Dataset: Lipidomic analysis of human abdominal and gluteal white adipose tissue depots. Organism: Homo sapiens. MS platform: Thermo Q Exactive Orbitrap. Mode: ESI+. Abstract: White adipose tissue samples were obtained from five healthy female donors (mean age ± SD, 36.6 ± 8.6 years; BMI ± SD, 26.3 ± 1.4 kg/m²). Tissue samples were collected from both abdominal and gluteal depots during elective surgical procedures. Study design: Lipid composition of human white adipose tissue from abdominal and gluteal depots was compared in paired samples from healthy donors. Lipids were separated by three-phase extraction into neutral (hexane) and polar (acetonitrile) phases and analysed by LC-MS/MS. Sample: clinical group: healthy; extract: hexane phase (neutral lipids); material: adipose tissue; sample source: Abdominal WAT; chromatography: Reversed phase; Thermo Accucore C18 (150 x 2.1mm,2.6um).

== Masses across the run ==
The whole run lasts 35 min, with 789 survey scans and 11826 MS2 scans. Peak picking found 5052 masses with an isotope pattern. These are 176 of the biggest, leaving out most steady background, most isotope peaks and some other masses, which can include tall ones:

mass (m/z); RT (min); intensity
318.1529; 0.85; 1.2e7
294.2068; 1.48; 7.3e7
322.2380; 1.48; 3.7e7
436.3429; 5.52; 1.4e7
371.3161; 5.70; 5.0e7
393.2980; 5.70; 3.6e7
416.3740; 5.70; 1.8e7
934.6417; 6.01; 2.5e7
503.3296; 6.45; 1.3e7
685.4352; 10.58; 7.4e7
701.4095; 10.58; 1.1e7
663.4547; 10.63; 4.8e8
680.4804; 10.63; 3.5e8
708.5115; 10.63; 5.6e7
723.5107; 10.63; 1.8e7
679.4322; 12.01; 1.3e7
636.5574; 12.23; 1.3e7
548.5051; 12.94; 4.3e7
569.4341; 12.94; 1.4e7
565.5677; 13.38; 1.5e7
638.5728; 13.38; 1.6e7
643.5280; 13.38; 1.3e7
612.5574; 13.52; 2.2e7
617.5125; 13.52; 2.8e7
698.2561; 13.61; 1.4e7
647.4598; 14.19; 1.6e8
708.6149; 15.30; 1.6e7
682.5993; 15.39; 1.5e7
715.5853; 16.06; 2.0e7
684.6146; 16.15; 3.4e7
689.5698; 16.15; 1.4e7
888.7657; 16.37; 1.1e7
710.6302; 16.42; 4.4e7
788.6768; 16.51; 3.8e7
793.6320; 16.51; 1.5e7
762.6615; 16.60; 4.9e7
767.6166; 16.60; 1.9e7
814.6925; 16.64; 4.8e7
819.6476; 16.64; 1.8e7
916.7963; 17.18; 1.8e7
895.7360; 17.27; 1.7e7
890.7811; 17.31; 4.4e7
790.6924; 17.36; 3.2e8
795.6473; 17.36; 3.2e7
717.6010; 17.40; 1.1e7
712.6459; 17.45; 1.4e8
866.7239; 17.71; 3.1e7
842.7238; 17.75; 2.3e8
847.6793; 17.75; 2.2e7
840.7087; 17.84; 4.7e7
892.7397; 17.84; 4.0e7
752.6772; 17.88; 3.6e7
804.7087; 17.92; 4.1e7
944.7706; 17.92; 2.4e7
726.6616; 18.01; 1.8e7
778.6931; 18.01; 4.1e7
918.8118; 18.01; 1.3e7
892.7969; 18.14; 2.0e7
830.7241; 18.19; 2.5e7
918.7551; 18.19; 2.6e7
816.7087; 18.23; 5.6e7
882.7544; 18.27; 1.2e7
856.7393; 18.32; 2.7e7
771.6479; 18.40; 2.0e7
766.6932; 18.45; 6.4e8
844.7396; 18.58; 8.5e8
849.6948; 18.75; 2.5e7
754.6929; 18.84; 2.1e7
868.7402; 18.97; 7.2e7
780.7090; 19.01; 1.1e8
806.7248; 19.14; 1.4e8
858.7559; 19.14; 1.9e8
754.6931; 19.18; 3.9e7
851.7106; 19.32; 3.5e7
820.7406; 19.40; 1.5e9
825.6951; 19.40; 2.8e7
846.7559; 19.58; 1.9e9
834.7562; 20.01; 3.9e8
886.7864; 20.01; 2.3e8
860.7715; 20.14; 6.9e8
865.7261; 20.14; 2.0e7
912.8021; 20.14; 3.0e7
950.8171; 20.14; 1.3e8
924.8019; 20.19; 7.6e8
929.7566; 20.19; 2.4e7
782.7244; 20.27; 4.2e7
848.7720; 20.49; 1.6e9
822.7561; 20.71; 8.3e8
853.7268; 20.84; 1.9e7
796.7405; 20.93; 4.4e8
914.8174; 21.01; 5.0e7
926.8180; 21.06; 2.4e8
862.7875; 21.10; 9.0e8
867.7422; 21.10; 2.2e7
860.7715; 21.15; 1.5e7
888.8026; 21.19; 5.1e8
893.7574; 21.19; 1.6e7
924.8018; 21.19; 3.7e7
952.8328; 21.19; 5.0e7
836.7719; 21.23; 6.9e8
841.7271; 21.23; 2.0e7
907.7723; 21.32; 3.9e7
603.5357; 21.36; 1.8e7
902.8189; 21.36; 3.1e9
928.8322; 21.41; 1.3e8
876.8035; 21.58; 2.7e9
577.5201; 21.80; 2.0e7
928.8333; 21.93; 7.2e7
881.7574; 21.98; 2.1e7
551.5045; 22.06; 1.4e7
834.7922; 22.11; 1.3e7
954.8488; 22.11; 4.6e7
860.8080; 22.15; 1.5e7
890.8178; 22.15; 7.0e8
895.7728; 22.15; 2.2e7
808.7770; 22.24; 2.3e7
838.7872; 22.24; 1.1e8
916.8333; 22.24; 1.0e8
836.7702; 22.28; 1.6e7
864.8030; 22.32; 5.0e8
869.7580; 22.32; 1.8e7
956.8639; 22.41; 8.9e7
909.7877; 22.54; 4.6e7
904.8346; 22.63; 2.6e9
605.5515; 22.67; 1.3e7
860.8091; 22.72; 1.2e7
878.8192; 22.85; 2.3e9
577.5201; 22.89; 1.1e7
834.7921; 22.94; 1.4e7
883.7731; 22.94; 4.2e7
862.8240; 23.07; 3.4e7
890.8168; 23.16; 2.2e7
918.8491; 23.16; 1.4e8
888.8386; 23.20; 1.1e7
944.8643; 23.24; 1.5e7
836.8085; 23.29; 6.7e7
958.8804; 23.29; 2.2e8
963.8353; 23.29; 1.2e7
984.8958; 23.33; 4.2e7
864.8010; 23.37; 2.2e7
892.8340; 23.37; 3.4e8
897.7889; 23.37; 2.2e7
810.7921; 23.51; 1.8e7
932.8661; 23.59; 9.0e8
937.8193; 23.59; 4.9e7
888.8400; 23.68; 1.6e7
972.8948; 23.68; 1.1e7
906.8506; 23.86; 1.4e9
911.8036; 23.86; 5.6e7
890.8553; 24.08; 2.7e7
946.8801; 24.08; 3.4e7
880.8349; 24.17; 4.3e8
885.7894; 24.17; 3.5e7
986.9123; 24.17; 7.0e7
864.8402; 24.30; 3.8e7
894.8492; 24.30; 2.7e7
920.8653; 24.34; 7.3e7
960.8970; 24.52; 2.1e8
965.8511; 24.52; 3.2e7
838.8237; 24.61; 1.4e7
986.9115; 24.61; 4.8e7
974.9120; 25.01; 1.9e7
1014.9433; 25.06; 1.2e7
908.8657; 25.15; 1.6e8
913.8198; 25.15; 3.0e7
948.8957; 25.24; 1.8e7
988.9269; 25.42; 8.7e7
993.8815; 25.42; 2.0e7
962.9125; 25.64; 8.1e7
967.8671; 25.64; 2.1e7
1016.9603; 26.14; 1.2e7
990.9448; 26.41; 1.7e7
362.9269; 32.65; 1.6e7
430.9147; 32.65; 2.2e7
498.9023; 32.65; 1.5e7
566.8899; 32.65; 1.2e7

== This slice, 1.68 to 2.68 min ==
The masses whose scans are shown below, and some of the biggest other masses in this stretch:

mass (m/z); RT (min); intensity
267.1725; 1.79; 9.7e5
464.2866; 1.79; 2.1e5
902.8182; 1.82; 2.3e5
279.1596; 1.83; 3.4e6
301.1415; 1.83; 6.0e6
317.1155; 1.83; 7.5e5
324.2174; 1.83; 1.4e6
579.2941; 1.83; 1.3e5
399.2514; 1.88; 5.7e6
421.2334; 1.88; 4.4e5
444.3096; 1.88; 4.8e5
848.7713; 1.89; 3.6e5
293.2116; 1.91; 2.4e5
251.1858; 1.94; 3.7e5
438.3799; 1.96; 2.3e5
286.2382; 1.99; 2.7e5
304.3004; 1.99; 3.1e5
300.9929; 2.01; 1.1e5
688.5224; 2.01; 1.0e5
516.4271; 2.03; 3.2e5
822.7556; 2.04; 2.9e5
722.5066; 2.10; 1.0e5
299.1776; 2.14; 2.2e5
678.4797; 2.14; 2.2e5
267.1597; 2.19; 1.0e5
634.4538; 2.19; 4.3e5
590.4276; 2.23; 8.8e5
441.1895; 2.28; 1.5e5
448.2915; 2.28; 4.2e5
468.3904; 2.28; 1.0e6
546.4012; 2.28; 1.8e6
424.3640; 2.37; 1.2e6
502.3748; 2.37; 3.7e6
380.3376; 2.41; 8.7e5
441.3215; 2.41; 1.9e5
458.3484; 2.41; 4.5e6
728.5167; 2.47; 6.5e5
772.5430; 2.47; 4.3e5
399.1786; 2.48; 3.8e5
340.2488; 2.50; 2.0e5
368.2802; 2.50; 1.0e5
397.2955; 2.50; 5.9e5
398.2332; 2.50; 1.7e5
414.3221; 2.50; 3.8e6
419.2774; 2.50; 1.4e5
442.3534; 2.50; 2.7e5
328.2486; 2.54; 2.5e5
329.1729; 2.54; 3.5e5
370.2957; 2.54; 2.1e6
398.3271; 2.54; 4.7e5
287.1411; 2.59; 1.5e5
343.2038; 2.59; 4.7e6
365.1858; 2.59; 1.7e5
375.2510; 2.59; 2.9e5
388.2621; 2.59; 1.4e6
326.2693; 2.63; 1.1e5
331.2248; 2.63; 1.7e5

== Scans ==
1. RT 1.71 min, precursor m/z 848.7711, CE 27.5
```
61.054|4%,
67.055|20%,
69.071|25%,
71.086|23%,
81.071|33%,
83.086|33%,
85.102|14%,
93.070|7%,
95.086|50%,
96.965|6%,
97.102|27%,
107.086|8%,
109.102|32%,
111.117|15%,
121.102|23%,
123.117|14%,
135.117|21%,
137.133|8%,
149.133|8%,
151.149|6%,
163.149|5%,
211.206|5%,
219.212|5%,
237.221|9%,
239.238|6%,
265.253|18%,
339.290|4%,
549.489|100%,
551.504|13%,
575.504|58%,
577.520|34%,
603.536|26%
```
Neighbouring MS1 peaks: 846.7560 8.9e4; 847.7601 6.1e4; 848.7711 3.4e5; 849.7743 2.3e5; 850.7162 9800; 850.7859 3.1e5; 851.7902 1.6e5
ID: triacylglycerol; TG 50:2; C53H98O6; [M+NH4]+. Sum composition; the individual chains are not resolved.
Assigned peaks: m/z 67.055 C5H7+; m/z 69.071 C5H9+; m/z 71.086 C5H11+; m/z 81.071 C6H9+; m/z 83.086 C6H11+; m/z 85.102 C6H13+; m/z 93.070 C7H9+; m/z 95.086 C7H11+; m/z 97.102 C7H13+; m/z 107.086 C8H11+; m/z 109.102 C8H13+; m/z 111.117 C8H15+; m/z 151.149 C11H19+; m/z 163.149 C12H19+; m/z 211.206 C14H27O+; m/z 219.212 C16H27+; m/z 239.238 C16H31O+; m/z 339.290 C21H39O3+; m/z 549.489 C35H65O4+; m/z 551.504 C35H67O4+; m/z 575.504 C37H67O4+; m/z 577.520 C37H69O4+; m/z 603.536 C39H71O4+

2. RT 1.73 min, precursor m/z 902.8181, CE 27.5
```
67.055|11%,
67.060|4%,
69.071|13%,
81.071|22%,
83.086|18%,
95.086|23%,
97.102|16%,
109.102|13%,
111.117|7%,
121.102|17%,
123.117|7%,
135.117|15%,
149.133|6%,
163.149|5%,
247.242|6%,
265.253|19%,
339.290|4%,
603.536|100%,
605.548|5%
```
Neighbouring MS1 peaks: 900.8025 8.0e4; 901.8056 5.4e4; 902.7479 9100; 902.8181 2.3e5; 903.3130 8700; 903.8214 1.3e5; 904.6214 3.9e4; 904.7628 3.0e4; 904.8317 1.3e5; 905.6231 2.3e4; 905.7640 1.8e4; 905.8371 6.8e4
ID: triacylglycerol; TG 54:3; C57H104O6; [M+NH4]+.
Assigned peaks: m/z 67.055 C5H7+; m/z 69.071 C5H9+; m/z 81.071 C6H9+; m/z 83.086 C6H11+; m/z 95.086 C7H11+; m/z 97.102 C7H13+; m/z 109.102 C8H13+; m/z 111.117 C8H15+; m/z 163.149 C12H19+; m/z 247.242 C18H31+; m/z 265.253 C18H33O+; m/z 339.290 C21H39O3+; m/z 603.536 C39H71O4+

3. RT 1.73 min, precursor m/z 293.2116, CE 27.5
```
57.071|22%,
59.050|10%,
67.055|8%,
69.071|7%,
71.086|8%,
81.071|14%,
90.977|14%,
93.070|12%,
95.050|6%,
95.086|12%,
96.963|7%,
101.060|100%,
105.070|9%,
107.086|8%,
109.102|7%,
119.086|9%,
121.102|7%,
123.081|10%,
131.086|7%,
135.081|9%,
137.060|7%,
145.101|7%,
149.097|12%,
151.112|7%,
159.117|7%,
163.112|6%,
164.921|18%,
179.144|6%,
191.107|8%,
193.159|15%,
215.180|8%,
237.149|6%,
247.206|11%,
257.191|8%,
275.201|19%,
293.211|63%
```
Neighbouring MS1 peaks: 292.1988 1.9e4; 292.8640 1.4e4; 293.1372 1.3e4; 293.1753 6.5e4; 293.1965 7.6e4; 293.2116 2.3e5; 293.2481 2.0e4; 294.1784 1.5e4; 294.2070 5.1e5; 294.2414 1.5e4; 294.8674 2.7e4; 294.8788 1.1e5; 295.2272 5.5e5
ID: Ion formula C18H29O3+; adduct and structure open.
Assigned peaks: m/z 57.071 C4H9+; m/z 59.050 C3H7O+; m/z 67.055 C5H7+; m/z 69.071 C5H9+; m/z 71.086 C5H11+; m/z 81.071 C6H9+; m/z 93.070 C7H9+; m/z 95.050 C6H7O+ loss of C12H22O2; m/z 95.086 C7H11+ loss of C11H18O3; m/z 101.060 C5H9O2+ loss of C13H20O; m/z 105.070 C8H9+ loss of C10H20O3; m/z 107.086 C8H11+ loss of C10H18O3; m/z 109.102 C8H13+ loss of C10H16O3; m/z 119.086 C9H11+ loss of C9H18O3; m/z 123.081 C8H11O+ loss of C10H18O2; m/z 131.086 C10H11+ loss of C8H18O3; m/z 135.081 C9H11O+ loss of C9H18O2; m/z 137.060 C8H9O2+ loss of C10H20O; m/z 145.101 C11H13+ loss of C7H16O3; m/z 149.097 C10H13O+ loss of C8H16O2; m/z 151.112 C10H15O+ loss of C8H14O2; m/z 159.117 C12H15+ loss of C6H14O3; m/z 163.112 C11H15O+ loss of C7H14O2; m/z 179.144 C12H19O+ loss of C6H10O2; m/z 191.107 C12H15O2+ loss of C6H14O; m/z 193.159 C13H21O+ loss of C5H8O2; m/z 215.180 C16H23+ loss of C2H6O3; m/z 237.149 C14H21O3+ loss of C4H8; m/z 247.206 C17H27O+ loss of CH2O2; m/z 257.191 C18H25O+ loss of 2 H2O; m/z 275.201 C18H27O2+ loss of H2O; m/z 293.211 C18H29O3+ (precursor)

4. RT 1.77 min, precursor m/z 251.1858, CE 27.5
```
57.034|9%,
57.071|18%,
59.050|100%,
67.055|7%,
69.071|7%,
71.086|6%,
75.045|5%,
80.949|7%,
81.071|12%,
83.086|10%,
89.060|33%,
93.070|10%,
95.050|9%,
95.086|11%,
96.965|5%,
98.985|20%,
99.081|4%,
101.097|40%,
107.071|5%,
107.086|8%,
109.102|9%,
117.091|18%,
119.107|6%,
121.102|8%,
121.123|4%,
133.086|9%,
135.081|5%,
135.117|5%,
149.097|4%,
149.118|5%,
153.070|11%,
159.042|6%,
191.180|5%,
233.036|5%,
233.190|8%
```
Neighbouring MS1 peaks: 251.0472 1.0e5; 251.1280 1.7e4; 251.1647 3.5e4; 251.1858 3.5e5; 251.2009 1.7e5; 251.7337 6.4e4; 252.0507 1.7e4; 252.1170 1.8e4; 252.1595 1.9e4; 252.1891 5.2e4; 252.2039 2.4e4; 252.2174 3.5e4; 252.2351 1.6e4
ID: Ion C12H27O5+, likely [M+H]+ of C12H26O5; structure open.
Assigned peaks: m/z 57.034 C3H5O+; m/z 57.071 C4H9+ loss of C8H18O5; m/z 59.050 C3H7O+ loss of C9H20O4; m/z 67.055 C5H7+; m/z 69.071 C5H9+; m/z 71.086 C5H11+ loss of C7H16O5; m/z 75.045 C3H7O2+ loss of C9H20O3; m/z 81.071 C6H9+; m/z 83.086 C6H11+; m/z 89.060 C4H9O2+ loss of C8H18O3; m/z 93.070 C7H9+; m/z 95.050 C6H7O+; m/z 95.086 C7H11+; m/z 99.081 C6H11O+; m/z 101.097 C6H13O+ loss of C6H14O4; m/z 107.071 C4H11O3+ loss of C8H16O2; m/z 107.086 C8H11+; m/z 109.102 C8H13+; m/z 117.091 C6H13O2+ loss of C6H14O3; m/z 119.107 C6H15O2+ loss of C6H12O3; m/z 133.086 C6H13O3+ loss of C6H14O2; m/z 135.081 C9H11O+; m/z 149.097 C10H13O+

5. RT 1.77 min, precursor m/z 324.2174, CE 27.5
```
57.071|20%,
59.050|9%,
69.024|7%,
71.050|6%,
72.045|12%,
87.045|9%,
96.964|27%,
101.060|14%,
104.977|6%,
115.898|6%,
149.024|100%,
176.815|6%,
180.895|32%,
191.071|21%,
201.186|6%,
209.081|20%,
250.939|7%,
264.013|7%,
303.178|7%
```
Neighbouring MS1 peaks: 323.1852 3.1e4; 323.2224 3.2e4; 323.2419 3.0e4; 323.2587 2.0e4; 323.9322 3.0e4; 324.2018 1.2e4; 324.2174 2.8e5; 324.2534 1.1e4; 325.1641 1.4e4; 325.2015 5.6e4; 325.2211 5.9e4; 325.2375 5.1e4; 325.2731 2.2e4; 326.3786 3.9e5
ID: Ion C18H30NO4+, likely [M+NH4]+ of C18H26O4; structure open. Likely class: Benzene and substituted derivatives.
Assigned peaks: m/z 57.071 C4H9+; m/z 59.050 C3H7O+; m/z 71.050 C4H7O+; m/z 87.045 C4H7O2+; m/z 101.060 C5H9O2+; m/z 149.024 C8H5O3+; m/z 201.186 C12H25O2+ loss of C6H5NO2; m/z 209.081 C11H13O4+ loss of C7H17N

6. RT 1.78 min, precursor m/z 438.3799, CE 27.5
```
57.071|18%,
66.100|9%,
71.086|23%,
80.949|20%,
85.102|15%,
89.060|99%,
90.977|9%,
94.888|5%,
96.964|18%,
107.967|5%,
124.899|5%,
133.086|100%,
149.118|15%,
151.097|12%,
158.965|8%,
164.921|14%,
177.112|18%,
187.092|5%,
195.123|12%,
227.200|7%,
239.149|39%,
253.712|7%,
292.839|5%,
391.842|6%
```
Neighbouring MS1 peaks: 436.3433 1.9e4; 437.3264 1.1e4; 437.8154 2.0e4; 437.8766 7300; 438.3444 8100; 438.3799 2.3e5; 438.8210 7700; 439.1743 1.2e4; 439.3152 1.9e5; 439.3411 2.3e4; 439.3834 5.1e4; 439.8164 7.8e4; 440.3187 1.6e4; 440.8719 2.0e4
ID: Ion C23H52NO6+, likely [M+NH4]+ of C23H48O6; structure open. Likely class: Organooxygen compounds.
Assigned peaks: m/z 57.071 C4H9+; m/z 71.086 C5H11+; m/z 85.102 C6H13+; m/z 151.097 C6H15O4+; m/z 239.149 C10H23O6+ loss of C13H29N

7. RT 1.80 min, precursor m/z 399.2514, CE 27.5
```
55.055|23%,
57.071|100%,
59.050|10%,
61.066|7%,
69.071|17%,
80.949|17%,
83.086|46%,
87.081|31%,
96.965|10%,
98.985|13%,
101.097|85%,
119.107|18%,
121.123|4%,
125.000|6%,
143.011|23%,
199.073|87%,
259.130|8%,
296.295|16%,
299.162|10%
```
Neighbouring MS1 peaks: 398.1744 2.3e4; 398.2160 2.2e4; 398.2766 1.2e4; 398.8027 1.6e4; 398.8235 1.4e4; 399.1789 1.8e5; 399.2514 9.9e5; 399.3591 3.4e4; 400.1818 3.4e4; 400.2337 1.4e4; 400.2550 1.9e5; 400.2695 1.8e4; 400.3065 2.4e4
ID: Level 3: C18H39O7P | [M+H]+ | Tri(butoxyethyl)phosphate or isomer | CCCCOCCOP(=O)(OCCOCCCC)OCCOCCCC. Compound class: Organic acids and derivatives > Organic phosphoric acids and derivatives.
Assigned peaks: m/z 55.055 C4H7+; m/z 57.071 C4H9+; m/z 59.050 C3H7O+; m/z 83.086 C6H11+; m/z 98.985 H4O4P+; m/z 101.097 C6H13O+; m/z 125.000 C2H6O4P+; m/z 143.011 C2H8O5P+; m/z 199.073 C6H16O5P+; m/z 299.162 C12H28O6P+ loss of C6H12O

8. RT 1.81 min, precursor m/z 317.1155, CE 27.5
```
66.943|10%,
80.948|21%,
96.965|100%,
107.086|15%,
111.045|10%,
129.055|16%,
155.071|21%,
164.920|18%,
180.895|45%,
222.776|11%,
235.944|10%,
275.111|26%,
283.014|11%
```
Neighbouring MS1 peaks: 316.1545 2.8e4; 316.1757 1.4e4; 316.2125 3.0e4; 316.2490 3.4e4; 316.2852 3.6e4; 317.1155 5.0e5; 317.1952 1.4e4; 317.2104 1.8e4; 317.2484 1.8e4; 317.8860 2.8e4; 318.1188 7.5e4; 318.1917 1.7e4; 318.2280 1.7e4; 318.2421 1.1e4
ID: Ion formula C16H22KO4+; adduct and structure open. This ion alone may not settle the call. Some main peaks are unassigned, so the spectrum may be mixed.

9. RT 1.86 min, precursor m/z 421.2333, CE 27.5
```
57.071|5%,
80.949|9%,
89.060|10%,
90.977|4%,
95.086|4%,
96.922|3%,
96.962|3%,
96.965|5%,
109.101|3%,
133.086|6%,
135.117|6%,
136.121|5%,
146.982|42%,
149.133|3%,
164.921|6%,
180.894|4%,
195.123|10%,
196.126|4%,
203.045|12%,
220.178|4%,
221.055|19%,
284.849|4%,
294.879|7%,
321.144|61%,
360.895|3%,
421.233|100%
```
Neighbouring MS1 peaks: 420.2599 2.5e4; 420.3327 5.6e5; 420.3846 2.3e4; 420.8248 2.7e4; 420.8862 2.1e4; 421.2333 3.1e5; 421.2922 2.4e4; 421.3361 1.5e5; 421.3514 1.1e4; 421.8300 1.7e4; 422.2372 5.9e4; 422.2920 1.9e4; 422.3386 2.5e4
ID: Appears at about the same time as scan 7, and together they fit one molecule, C18H39O7P, as [M+H]+ there and [M+Na]+ here. [M+Na]+ of C18H39O7P; best candidate, uncertain: Tri(butoxyethyl)phosphate, CCCCOCCOP(=O)(OCCOCCCC)OCCOCCCC.

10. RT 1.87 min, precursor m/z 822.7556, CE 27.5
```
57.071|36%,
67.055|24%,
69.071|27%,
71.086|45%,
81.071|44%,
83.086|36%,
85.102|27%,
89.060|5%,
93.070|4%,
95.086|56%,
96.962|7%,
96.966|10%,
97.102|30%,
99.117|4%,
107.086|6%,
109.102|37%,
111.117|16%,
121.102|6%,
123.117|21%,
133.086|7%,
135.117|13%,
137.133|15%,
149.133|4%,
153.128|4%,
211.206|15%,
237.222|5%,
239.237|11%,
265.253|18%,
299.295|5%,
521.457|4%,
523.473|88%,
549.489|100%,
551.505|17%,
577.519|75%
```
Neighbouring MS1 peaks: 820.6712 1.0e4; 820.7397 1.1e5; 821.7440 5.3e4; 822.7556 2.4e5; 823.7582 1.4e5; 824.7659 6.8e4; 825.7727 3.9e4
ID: triacylglycerol; TG 48:1; C51H96O6; [M+NH4]+.
Assigned peaks: m/z 57.071 C4H9+; m/z 67.055 C5H7+; m/z 69.071 C5H9+; m/z 71.086 C5H11+; m/z 81.071 C6H9+; m/z 83.086 C6H11+; m/z 85.102 C6H13+; m/z 93.070 C7H9+; m/z 95.086 C7H11+; m/z 97.102 C7H13+; m/z 99.117 C7H15+; m/z 107.086 C8H11+; m/z 109.102 C8H13+; m/z 111.117 C8H15+; m/z 153.128 C10H17O+; m/z 211.206 C14H27O+; m/z 237.222 C16H29O+; m/z 523.473 C33H63O4+; m/z 549.489 C35H65O4+; m/z 551.505 C35H67O4+

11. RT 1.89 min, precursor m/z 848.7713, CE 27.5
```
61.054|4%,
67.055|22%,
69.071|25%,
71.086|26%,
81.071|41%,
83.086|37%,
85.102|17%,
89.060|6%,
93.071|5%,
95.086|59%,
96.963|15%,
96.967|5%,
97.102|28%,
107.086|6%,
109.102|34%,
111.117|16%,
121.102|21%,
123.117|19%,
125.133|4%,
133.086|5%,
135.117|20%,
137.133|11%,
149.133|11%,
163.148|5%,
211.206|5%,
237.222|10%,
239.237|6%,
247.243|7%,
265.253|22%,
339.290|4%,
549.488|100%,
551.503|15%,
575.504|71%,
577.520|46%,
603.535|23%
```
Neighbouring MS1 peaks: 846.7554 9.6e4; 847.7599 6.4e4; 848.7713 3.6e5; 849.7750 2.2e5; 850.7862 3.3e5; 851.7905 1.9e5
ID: Level 3: TG 50:2 | C53H98O6 | [M+NH4]+.
Assigned peaks: m/z 67.055 C5H7+; m/z 69.071 C5H9+; m/z 71.086 C5H11+; m/z 81.071 C6H9+; m/z 83.086 C6H11+; m/z 85.102 C6H13+; m/z 93.071 C7H9+; m/z 95.086 C7H11+; m/z 97.102 C7H13+; m/z 107.086 C8H11+; m/z 109.102 C8H13+; m/z 111.117 C8H15+; m/z 125.133 C9H17+; m/z 163.148 C12H19+; m/z 211.206 C14H27O+; m/z 237.222 C16H29O+; m/z 247.243 C18H31+; m/z 265.253 C18H33O+; m/z 339.290 C21H39O3+; m/z 549.488 C35H65O4+; m/z 575.504 C37H67O4+; m/z 577.520 C37H69O4+

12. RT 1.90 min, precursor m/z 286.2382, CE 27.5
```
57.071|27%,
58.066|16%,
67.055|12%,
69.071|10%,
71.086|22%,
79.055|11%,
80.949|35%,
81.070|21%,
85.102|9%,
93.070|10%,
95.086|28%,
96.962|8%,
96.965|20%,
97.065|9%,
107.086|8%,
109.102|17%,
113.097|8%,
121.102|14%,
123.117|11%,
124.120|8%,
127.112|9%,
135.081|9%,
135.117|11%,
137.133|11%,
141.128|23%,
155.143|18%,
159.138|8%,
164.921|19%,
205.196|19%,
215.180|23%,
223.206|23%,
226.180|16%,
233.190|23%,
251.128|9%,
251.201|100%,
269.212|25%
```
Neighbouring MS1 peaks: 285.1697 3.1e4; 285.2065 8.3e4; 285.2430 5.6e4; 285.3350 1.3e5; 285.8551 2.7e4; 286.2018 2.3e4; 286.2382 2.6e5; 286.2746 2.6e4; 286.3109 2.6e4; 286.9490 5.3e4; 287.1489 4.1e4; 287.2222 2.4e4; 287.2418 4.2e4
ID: Ion C16H32NO3+, likely [M+NH4]+ of C16H28O3; structure open.
Assigned peaks: m/z 57.071 C4H9+; m/z 67.055 C5H7+; m/z 69.071 C5H9+; m/z 71.086 C5H11+; m/z 79.055 C6H7+; m/z 81.070 C6H9+; m/z 85.102 C6H13+; m/z 93.070 C7H9+; m/z 95.086 C7H11+ loss of C9H21NO3; m/z 97.065 C6H9O+ loss of C10H23NO2; m/z 107.086 C8H11+; m/z 109.102 C8H13+ loss of C8H19NO3; m/z 113.097 C7H13O+ loss of C9H19NO2; m/z 127.112 C8H15O+ loss of C8H17NO2; m/z 135.081 C9H11O+; m/z 141.128 C9H17O+ loss of C7H15NO2; m/z 155.143 C10H19O+ loss of C6H13NO2; m/z 159.138 C9H19O2+ loss of C7H13NO; m/z 205.196 C15H25+; m/z 215.180 C16H23+; m/z 223.206 C15H27O+ loss of CH5NO2; m/z 226.180 C13H24NO2+ loss of C3H8O; m/z 233.190 C16H25O+ loss of 2 H2O + NH3; m/z 251.201 C16H27O2+ loss of H2O + NH3; m/z 269.212 C16H29O3+ loss of NH3

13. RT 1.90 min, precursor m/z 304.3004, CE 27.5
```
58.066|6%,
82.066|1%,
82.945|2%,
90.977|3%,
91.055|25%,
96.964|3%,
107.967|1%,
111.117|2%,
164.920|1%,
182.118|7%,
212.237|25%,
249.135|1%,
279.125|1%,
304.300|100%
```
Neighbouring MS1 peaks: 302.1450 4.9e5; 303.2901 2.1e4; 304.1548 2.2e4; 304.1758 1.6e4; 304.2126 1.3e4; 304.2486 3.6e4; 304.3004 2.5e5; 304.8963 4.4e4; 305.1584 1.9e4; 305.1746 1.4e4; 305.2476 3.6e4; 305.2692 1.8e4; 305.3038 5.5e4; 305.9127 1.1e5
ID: Benzododecinium, CCCCCCCCCCCC[N+](C)(C)Cc1ccccc1 or a close isomer (C21H38N, [M]+). Likely class: Benzene and substituted derivatives.
Assigned peaks: m/z 58.066 C3H8N+; m/z 82.066 C5H8N+; m/z 91.055 C7H7+; m/z 111.117 C8H15+ loss of C13H23N; m/z 212.237 C14H30N+ loss of C7H8; m/z 304.300 C21H38N+ (precursor)

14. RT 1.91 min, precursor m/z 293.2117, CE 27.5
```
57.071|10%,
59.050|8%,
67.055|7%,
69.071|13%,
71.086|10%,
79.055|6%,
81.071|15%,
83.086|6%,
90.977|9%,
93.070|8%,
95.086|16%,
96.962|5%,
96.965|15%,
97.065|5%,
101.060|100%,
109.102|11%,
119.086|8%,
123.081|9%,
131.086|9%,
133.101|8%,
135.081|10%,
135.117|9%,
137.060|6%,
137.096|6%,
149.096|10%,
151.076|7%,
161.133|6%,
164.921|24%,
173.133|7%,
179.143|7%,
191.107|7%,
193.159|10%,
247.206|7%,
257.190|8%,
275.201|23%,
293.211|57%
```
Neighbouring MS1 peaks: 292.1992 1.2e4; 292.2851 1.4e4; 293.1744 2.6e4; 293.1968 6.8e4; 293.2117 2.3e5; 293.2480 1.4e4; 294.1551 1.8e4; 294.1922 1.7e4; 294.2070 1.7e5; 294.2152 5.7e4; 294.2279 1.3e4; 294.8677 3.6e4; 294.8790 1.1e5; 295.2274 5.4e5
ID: Ion formula C18H29O3+; adduct and structure open.
Assigned peaks: m/z 57.071 C4H9+; m/z 59.050 C3H7O+; m/z 67.055 C5H7+; m/z 69.071 C5H9+; m/z 71.086 C5H11+; m/z 79.055 C6H7+; m/z 81.071 C6H9+; m/z 83.086 C6H11+; m/z 93.070 C7H9+; m/z 95.086 C7H11+ loss of C11H18O3; m/z 97.065 C6H9O+ loss of C12H20O2; m/z 101.060 C5H9O2+ loss of C13H20O; m/z 109.102 C8H13+ loss of C10H16O3; m/z 119.086 C9H11+ loss of C9H18O3; m/z 123.081 C8H11O+ loss of C10H18O2; m/z 131.086 C10H11+ loss of C8H18O3; m/z 133.101 C10H13+ loss of C8H16O3; m/z 135.081 C9H11O+ loss of C9H18O2; m/z 137.060 C8H9O2+ loss of C10H20O; m/z 137.096 C9H13O+ loss of C9H16O2; m/z 149.096 C10H13O+ loss of C8H16O2; m/z 151.076 C9H11O2+ loss of C9H18O; m/z 161.133 C12H17+ loss of C6H12O3; m/z 173.133 C13H17+ loss of C5H12O3; m/z 179.143 C12H19O+ loss of C6H10O2; m/z 191.107 C12H15O2+ loss of C6H14O; m/z 193.159 C13H21O+ loss of C5H8O2; m/z 293.211 C18H29O3+ (precursor)

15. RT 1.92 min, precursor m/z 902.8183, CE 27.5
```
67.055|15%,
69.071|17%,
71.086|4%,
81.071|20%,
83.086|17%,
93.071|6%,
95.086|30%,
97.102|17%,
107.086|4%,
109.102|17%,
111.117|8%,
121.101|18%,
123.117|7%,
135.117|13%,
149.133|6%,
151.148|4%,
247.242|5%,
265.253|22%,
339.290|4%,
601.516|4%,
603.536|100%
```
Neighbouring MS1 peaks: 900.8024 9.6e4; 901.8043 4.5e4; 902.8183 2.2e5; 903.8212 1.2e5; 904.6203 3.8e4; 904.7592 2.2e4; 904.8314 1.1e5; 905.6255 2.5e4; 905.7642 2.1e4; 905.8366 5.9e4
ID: [M+NH4]+ of TG 54:3, C57H104O6 (rule-based lipid annotation). Sum composition; the individual chains are not resolved.
Assigned peaks: m/z 67.055 C5H7+; m/z 69.071 C5H9+; m/z 71.086 C5H11+; m/z 81.071 C6H9+; m/z 83.086 C6H11+; m/z 93.071 C7H9+; m/z 95.086 C7H11+; m/z 97.102 C7H13+; m/z 107.086 C8H11+; m/z 109.102 C8H13+; m/z 111.117 C8H15+; m/z 151.148 C11H19+; m/z 339.290 C21H39O3+; m/z 603.536 C39H71O4+

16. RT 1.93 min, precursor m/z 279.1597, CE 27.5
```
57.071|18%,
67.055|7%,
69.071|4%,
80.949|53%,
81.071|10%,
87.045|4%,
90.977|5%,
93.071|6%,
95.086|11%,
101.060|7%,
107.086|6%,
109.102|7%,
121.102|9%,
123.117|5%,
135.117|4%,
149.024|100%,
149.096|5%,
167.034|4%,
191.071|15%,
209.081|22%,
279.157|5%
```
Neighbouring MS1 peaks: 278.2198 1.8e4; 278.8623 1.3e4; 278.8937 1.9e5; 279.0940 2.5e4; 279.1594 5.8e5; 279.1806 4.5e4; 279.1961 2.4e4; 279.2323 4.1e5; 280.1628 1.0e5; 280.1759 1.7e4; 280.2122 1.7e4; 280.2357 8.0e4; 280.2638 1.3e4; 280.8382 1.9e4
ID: Comes out with scan 8, and together they fit one molecule, C16H22O4, as [M+K]+ there and [M+H]+ here. So this ion is probably C16H23O4+.
Ranked candidates for C16H22O4 [M+H]+: 2-O-pentan-2-yl 1-O-propyl benzene-1,2-dicarboxylate, CCCOC(=O)c1ccccc1C(=O)OC(C)CCC: 6%; Dibutyl phthalate, CCCCOC(=O)c1ccccc1C(=O)OCCCC: 4%; Diisobutyl phthalate, CC(C)COC(=O)c1ccccc1C(=O)OCC(C)C: 3%; other: 87%
Assigned peaks: m/z 57.071 C4H9+; m/z 67.055 C5H7+; m/z 69.071 C5H9+; m/z 81.071 C6H9+ loss of C10H14O4; m/z 87.045 C4H7O2+ loss of C12H16O2; m/z 93.071 C7H9+ loss of C9H14O4; m/z 95.086 C7H11+ loss of C9H12O4; m/z 101.060 C5H9O2+ loss of C11H14O2; m/z 107.086 C8H11+ loss of C8H12O4; m/z 109.102 C8H13+ loss of C8H10O4; m/z 149.024 C8H5O3+ loss of C8H18O; m/z 149.096 C10H13O+ loss of C6H10O3; m/z 167.034 C8H7O4+ loss of C8H16; m/z 191.071 C11H11O3+ loss of C5H12O; m/z 209.081 C11H13O4+ loss of C5H10; m/z 279.157 C16H23O4+ (precursor)

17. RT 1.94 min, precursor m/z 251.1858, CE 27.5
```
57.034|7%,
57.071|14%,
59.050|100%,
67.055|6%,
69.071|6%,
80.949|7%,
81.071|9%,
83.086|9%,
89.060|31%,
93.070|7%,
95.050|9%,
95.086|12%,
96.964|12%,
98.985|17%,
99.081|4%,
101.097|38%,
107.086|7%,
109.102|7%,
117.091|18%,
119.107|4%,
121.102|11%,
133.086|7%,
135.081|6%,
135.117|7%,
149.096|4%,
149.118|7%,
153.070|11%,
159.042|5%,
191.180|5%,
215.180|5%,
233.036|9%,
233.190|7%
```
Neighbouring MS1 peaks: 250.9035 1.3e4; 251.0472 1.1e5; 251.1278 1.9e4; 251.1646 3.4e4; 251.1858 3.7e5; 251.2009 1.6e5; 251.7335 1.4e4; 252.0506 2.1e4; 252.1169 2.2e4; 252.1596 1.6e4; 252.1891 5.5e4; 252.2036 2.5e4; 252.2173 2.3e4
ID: Ion C12H27O5+, likely [M+H]+ of C12H26O5; structure open.
Assigned peaks: m/z 57.034 C3H5O+; m/z 57.071 C4H9+ loss of C8H18O5; m/z 59.050 C3H7O+ loss of C9H20O4; m/z 67.055 C5H7+; m/z 69.071 C5H9+; m/z 81.071 C6H9+; m/z 83.086 C6H11+; m/z 89.060 C4H9O2+ loss of C8H18O3; m/z 93.070 C7H9+; m/z 95.050 C6H7O+; m/z 95.086 C7H11+; m/z 99.081 C6H11O+; m/z 101.097 C6H13O+ loss of C6H14O4; m/z 107.086 C8H11+; m/z 109.102 C8H13+; m/z 117.091 C6H13O2+ loss of C6H14O3; m/z 119.107 C6H15O2+ loss of C6H12O3; m/z 133.086 C6H13O3+ loss of C6H14O2; m/z 135.081 C9H11O+; m/z 149.096 C10H13O+

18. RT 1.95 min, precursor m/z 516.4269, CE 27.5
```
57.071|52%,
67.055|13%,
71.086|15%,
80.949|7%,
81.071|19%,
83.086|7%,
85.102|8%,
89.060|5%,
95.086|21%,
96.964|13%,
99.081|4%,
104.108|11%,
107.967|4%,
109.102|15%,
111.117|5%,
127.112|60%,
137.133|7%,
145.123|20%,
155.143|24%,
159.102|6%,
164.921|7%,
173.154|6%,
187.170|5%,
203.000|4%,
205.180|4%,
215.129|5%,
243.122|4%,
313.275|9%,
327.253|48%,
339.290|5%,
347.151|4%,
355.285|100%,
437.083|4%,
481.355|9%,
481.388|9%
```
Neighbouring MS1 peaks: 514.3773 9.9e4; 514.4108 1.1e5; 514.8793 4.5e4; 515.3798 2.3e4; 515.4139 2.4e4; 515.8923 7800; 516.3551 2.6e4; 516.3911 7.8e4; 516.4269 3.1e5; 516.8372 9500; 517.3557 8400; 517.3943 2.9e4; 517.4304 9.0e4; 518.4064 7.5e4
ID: Ion C29H58NO6+, likely [M+NH4]+ of C29H54O6; structure open. Likely class: Glycerolipids.
Assigned peaks: m/z 57.071 C4H9+; m/z 67.055 C5H7+; m/z 71.086 C5H11+; m/z 81.071 C6H9+; m/z 83.086 C6H11+; m/z 85.102 C6H13+; m/z 95.086 C7H11+; m/z 99.081 C6H11O+; m/z 109.102 C8H13+; m/z 111.117 C8H15+; m/z 127.112 C8H15O+; m/z 145.123 C8H17O2+; m/z 155.143 C10H19O+; m/z 159.102 C8H15O3+; m/z 173.154 C10H21O2+; m/z 187.170 C11H23O2+; m/z 205.180 C11H25O3+; m/z 215.129 C11H19O4+; m/z 313.275 C19H37O3+; m/z 339.290 C21H39O3+ loss of C8H19NO3; m/z 355.285 C21H39O4+ loss of C8H19NO2

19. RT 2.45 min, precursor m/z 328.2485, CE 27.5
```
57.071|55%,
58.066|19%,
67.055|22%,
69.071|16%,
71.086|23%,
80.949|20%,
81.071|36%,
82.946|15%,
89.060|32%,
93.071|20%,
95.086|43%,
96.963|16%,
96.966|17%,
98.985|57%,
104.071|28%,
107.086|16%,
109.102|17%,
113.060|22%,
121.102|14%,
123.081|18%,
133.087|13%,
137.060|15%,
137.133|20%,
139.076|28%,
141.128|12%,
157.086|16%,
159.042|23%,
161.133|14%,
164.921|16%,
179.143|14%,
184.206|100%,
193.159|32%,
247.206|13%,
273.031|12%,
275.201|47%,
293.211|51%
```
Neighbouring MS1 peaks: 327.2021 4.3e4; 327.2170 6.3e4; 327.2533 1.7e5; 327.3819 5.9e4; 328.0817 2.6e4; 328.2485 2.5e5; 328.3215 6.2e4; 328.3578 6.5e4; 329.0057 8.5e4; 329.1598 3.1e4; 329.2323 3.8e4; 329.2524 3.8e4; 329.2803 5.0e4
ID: Ion formula probably C18H34NO4+. This scan alone may not settle the call. The spectrum may be mixed.
Assigned peaks: m/z 57.071 C4H9+; m/z 67.055 C5H7+; m/z 69.071 C5H9+; m/z 71.086 C5H11+; m/z 81.071 C6H9+; m/z 93.071 C7H9+; m/z 95.086 C7H11+; m/z 107.086 C8H11+; m/z 109.102 C8H13+; m/z 113.060 C6H9O2+; m/z 123.081 C8H11O+; m/z 137.060 C8H9O2+; m/z 139.076 C8H11O2+ loss of C10H23NO2; m/z 141.128 C9H17O+ loss of C9H17NO3; m/z 157.086 C8H13O3+ loss of C10H21NO; m/z 161.133 C12H17+; m/z 179.143 C12H19O+ loss of C6H15NO3; m/z 184.206 C12H26N+ loss of C6H8O4; m/z 193.159 C13H21O+ loss of C5H13NO3; m/z 247.206 C17H27O+; m/z 275.201 C18H27O2+ loss of 2 H2O + NH3

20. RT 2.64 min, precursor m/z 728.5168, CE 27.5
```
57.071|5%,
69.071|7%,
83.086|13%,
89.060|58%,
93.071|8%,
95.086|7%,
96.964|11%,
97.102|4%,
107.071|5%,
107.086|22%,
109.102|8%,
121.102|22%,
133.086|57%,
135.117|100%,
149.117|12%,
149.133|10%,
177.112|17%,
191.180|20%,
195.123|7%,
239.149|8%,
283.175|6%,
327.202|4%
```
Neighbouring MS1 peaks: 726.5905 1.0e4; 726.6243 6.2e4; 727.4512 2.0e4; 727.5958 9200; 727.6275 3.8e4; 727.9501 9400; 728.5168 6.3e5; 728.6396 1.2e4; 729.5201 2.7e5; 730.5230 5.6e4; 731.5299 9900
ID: Ion formula probably C36H74NO13+. The call may need more than this one scan.
Ranked candidates for C36H70O13 [M+NH4]+: CCCCCCCCCC(=O)OCCOCCOCCOCCOCCOCCOCCOCCOCCOCCOC(=O)CCCCC: 12%; CCCCC(CC)C(=O)OCCOCCOCCOCCOCCOCCOCCOCCOCCOCCOC(=O)C(CC)CCCC: 8%; CCCCCCCC(=O)OCCOCCOCCOCCOCCOCCOCCOCCOCCOCCOC(=O)C(CC)CCCC: 4%; other: 76%
Assigned peaks: m/z 57.071 C4H9+; m/z 69.071 C5H9+; m/z 83.086 C6H11+; m/z 89.060 C4H9O2+; m/z 93.071 C7H9+; m/z 95.086 C7H11+; m/z 97.102 C7H13+; m/z 107.071 C4H11O3+; m/z 107.086 C8H11+; m/z 109.102 C8H13+; m/z 133.086 C6H13O3+; m/z 177.112 C8H17O4+; m/z 191.180 C14H23+; m/z 195.123 C8H19O5+; m/z 239.149 C10H23O6+; m/z 327.202 C14H31O8+

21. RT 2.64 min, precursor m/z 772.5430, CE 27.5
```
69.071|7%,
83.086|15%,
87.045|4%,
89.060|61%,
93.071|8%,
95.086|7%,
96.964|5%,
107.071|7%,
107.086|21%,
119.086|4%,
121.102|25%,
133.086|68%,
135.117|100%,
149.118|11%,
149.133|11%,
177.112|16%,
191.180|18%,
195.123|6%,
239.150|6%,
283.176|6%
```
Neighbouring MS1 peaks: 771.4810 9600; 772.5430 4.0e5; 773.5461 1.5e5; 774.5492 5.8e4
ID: Ion formula probably C38H78NO14+. The call may need more than this one scan.
Assigned peaks: m/z 69.071 C5H9+; m/z 83.086 C6H11+; m/z 87.045 C4H7O2+; m/z 89.060 C4H9O2+; m/z 93.071 C7H9+; m/z 95.086 C7H11+; m/z 107.071 C4H11O3+; m/z 107.086 C8H11+; m/z 119.086 C9H11+; m/z 133.086 C6H13O3+; m/z 177.112 C8H17O4+; m/z 191.180 C14H23+; m/z 195.123 C8H19O5+; m/z 239.150 C10H23O6+; m/z 283.176 C12H27O7+

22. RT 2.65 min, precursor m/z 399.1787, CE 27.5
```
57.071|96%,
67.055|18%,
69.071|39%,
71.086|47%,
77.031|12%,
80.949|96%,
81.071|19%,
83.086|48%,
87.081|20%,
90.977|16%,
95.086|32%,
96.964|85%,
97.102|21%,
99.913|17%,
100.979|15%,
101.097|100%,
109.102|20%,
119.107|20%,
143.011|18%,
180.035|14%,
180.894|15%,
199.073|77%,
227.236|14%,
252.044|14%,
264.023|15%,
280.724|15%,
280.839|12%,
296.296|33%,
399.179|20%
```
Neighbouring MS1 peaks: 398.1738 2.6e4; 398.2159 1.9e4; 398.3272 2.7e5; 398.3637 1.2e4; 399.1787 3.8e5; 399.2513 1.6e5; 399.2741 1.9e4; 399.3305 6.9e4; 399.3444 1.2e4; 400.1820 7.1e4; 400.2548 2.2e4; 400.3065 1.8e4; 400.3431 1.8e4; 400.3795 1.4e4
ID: Likely Tributyl citrate, CCCCOC(=O)CC(O)(CC(=O)OCCCC)C(=O)OCCCC (C18H32O7, [M+K]+). Likely class: Carboxylic acids and derivatives. This ion alone may not settle the call.
Assigned peaks: m/z 57.071 C4H9+ from *CCCC; m/z 67.055 C5H7+; m/z 69.071 C5H9+; m/z 71.086 C5H11+; m/z 81.071 C6H9+; m/z 83.086 C6H11+; m/z 87.081 C5H11O+; m/z 95.086 C7H11+; m/z 97.102 C7H13+; m/z 101.097 C6H13O+; m/z 109.102 C8H13+; m/z 119.107 C6H15O2+; m/z 143.011 C4H8KO3+; m/z 180.035 C11H9K+•; m/z 399.179 C18H32KO7+ (precursor)

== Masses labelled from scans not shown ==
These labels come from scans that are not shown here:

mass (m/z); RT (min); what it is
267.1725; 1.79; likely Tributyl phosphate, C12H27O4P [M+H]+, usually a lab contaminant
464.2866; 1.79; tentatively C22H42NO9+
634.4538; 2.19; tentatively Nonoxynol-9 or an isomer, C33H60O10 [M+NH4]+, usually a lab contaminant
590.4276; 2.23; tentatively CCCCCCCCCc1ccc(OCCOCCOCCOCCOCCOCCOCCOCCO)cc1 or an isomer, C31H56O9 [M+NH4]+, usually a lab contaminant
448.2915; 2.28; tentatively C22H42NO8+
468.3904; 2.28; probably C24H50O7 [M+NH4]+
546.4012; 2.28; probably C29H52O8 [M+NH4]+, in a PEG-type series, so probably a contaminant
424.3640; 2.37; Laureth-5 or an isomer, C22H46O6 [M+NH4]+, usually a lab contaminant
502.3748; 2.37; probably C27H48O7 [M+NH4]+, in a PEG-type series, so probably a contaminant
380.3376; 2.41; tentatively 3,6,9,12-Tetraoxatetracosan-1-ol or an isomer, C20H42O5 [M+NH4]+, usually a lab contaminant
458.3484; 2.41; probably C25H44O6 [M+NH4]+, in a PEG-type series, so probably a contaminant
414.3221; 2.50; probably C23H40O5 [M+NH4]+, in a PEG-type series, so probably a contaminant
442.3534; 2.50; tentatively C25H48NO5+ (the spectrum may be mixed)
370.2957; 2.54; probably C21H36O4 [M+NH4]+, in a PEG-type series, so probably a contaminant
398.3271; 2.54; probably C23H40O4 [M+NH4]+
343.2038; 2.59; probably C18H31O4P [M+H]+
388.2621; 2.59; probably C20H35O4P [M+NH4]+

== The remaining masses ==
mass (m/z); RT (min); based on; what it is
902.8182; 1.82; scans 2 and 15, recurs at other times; TG 54:3, C57H104O6 [M+NH4]+ (perhaps background, or a peak's tail)
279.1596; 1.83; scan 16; probably C16H22O4 [M+H]+
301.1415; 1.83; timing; probably [M+Na]+ of the molecule that gives 279.1596 (C16H22O4)
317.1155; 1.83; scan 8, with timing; probably [M+K]+ of the molecule that gives 279.1596 (C16H22O4)
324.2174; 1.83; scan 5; probably C18H26O4 [M+NH4]+
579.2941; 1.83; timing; probably [2M+Na]+ of the molecule that gives 279.1596 (C16H22O4)
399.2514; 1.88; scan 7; tentatively Tri(butoxyethyl)phosphate or an isomer, C18H39O7P [M+H]+, usually a lab contaminant
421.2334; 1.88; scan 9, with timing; probably [M+Na]+ of the molecule that gives 399.2514 (tentatively Tri(butoxyethyl)phosphate or an isomer), usually a lab contaminant
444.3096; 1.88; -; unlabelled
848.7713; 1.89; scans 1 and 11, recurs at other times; TG 50:2, C53H98O6 [M+NH4]+ (perhaps background, or a peak's tail)
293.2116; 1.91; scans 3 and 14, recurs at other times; C18H29O3+ (perhaps background, or a peak's tail)
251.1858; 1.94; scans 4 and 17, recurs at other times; probably C12H26O5 [M+H]+ (perhaps background, or a peak's tail)
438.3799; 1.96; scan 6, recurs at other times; probably C23H48O6 [M+NH4]+ (perhaps background, or a peak's tail)
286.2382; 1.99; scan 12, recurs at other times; probably C16H28O3 [M+NH4]+ (perhaps background, or a peak's tail)
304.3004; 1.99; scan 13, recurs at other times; Benzododecinium or an isomer, C21H38N [M]+, usually a lab contaminant (perhaps background, or a peak's tail)
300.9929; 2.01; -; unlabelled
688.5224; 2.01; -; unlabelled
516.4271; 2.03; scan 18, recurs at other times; probably C29H54O6 [M+NH4]+ (perhaps background, or a peak's tail)
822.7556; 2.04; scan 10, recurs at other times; TG 48:1, C51H96O6 [M+NH4]+ (perhaps background, or a peak's tail)
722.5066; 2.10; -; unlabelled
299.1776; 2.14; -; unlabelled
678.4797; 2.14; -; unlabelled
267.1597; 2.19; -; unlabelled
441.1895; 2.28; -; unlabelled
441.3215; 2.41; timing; probably [M+H]+ of the molecule that gives 458.3484 (C25H44O6), in a PEG-type series, so probably a contaminant
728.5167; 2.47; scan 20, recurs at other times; tentatively C36H74NO13+ (perhaps background, or a peak's tail)
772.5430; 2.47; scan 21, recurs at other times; tentatively C38H78NO14+ (perhaps background, or a peak's tail)
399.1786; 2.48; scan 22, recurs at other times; likely Tributyl citrate, C18H32O7 [M+K]+, usually a lab contaminant (perhaps background, or a peak's tail)
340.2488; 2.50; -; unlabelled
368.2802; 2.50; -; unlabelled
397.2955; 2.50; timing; probably [M+H]+ of the molecule that gives 414.3221 (C23H40O5), in a PEG-type series, so probably a contaminant
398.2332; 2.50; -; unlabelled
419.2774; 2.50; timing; probably [M+Na]+ of the molecule that gives 414.3221 (C23H40O5), in a PEG-type series, so probably a contaminant
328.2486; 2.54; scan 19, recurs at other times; tentatively C18H34NO4+ (the spectrum may be mixed) (perhaps background, or a peak's tail)
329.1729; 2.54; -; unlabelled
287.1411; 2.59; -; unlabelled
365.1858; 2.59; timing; probably [M+Na]+ of the molecule that gives 343.2038 (C18H31O4P)
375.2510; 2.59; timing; probably [M+Na]+ of the molecule that gives 370.2957 (C21H36O4), in a PEG-type series, so probably a contaminant
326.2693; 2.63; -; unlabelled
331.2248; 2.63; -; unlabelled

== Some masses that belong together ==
- At 1.83 min, 4 masses probably come from one molecule, C16H22O4: 279.1596 [M+H]+, 301.1415 [M+Na]+, 317.1155 [M+K]+ and 579.2941 [2M+Na]+.
- At 1.88 min, 2 masses probably come from one molecule, tentatively Tri(butoxyethyl)phosphate or an isomer (C18H39O7P), usually a lab contaminant: 399.2514 [M+H]+ and 421.2334 [M+Na]+.
- At 2.41 min, 2 masses probably come from one molecule, C25H44O6, in a PEG-type series, so probably a contaminant: 458.3484 [M+NH4]+ and 441.3215 [M+H]+.
- At 2.50 min, 3 masses probably come from one molecule, C23H40O5, in a PEG-type series, so probably a contaminant: 414.3221 [M+NH4]+, 397.2955 [M+H]+ and 419.2774 [M+Na]+.
- At 2.54 min, 2 masses probably come from one molecule, C21H36O4, in a PEG-type series, so probably a contaminant: 370.2957 [M+NH4]+ and 375.2510 [M+Na]+.
- At 2.59 min, 2 masses probably come from one molecule, C18H31O4P: 343.2038 [M+H]+ and 365.1858 [M+Na]+.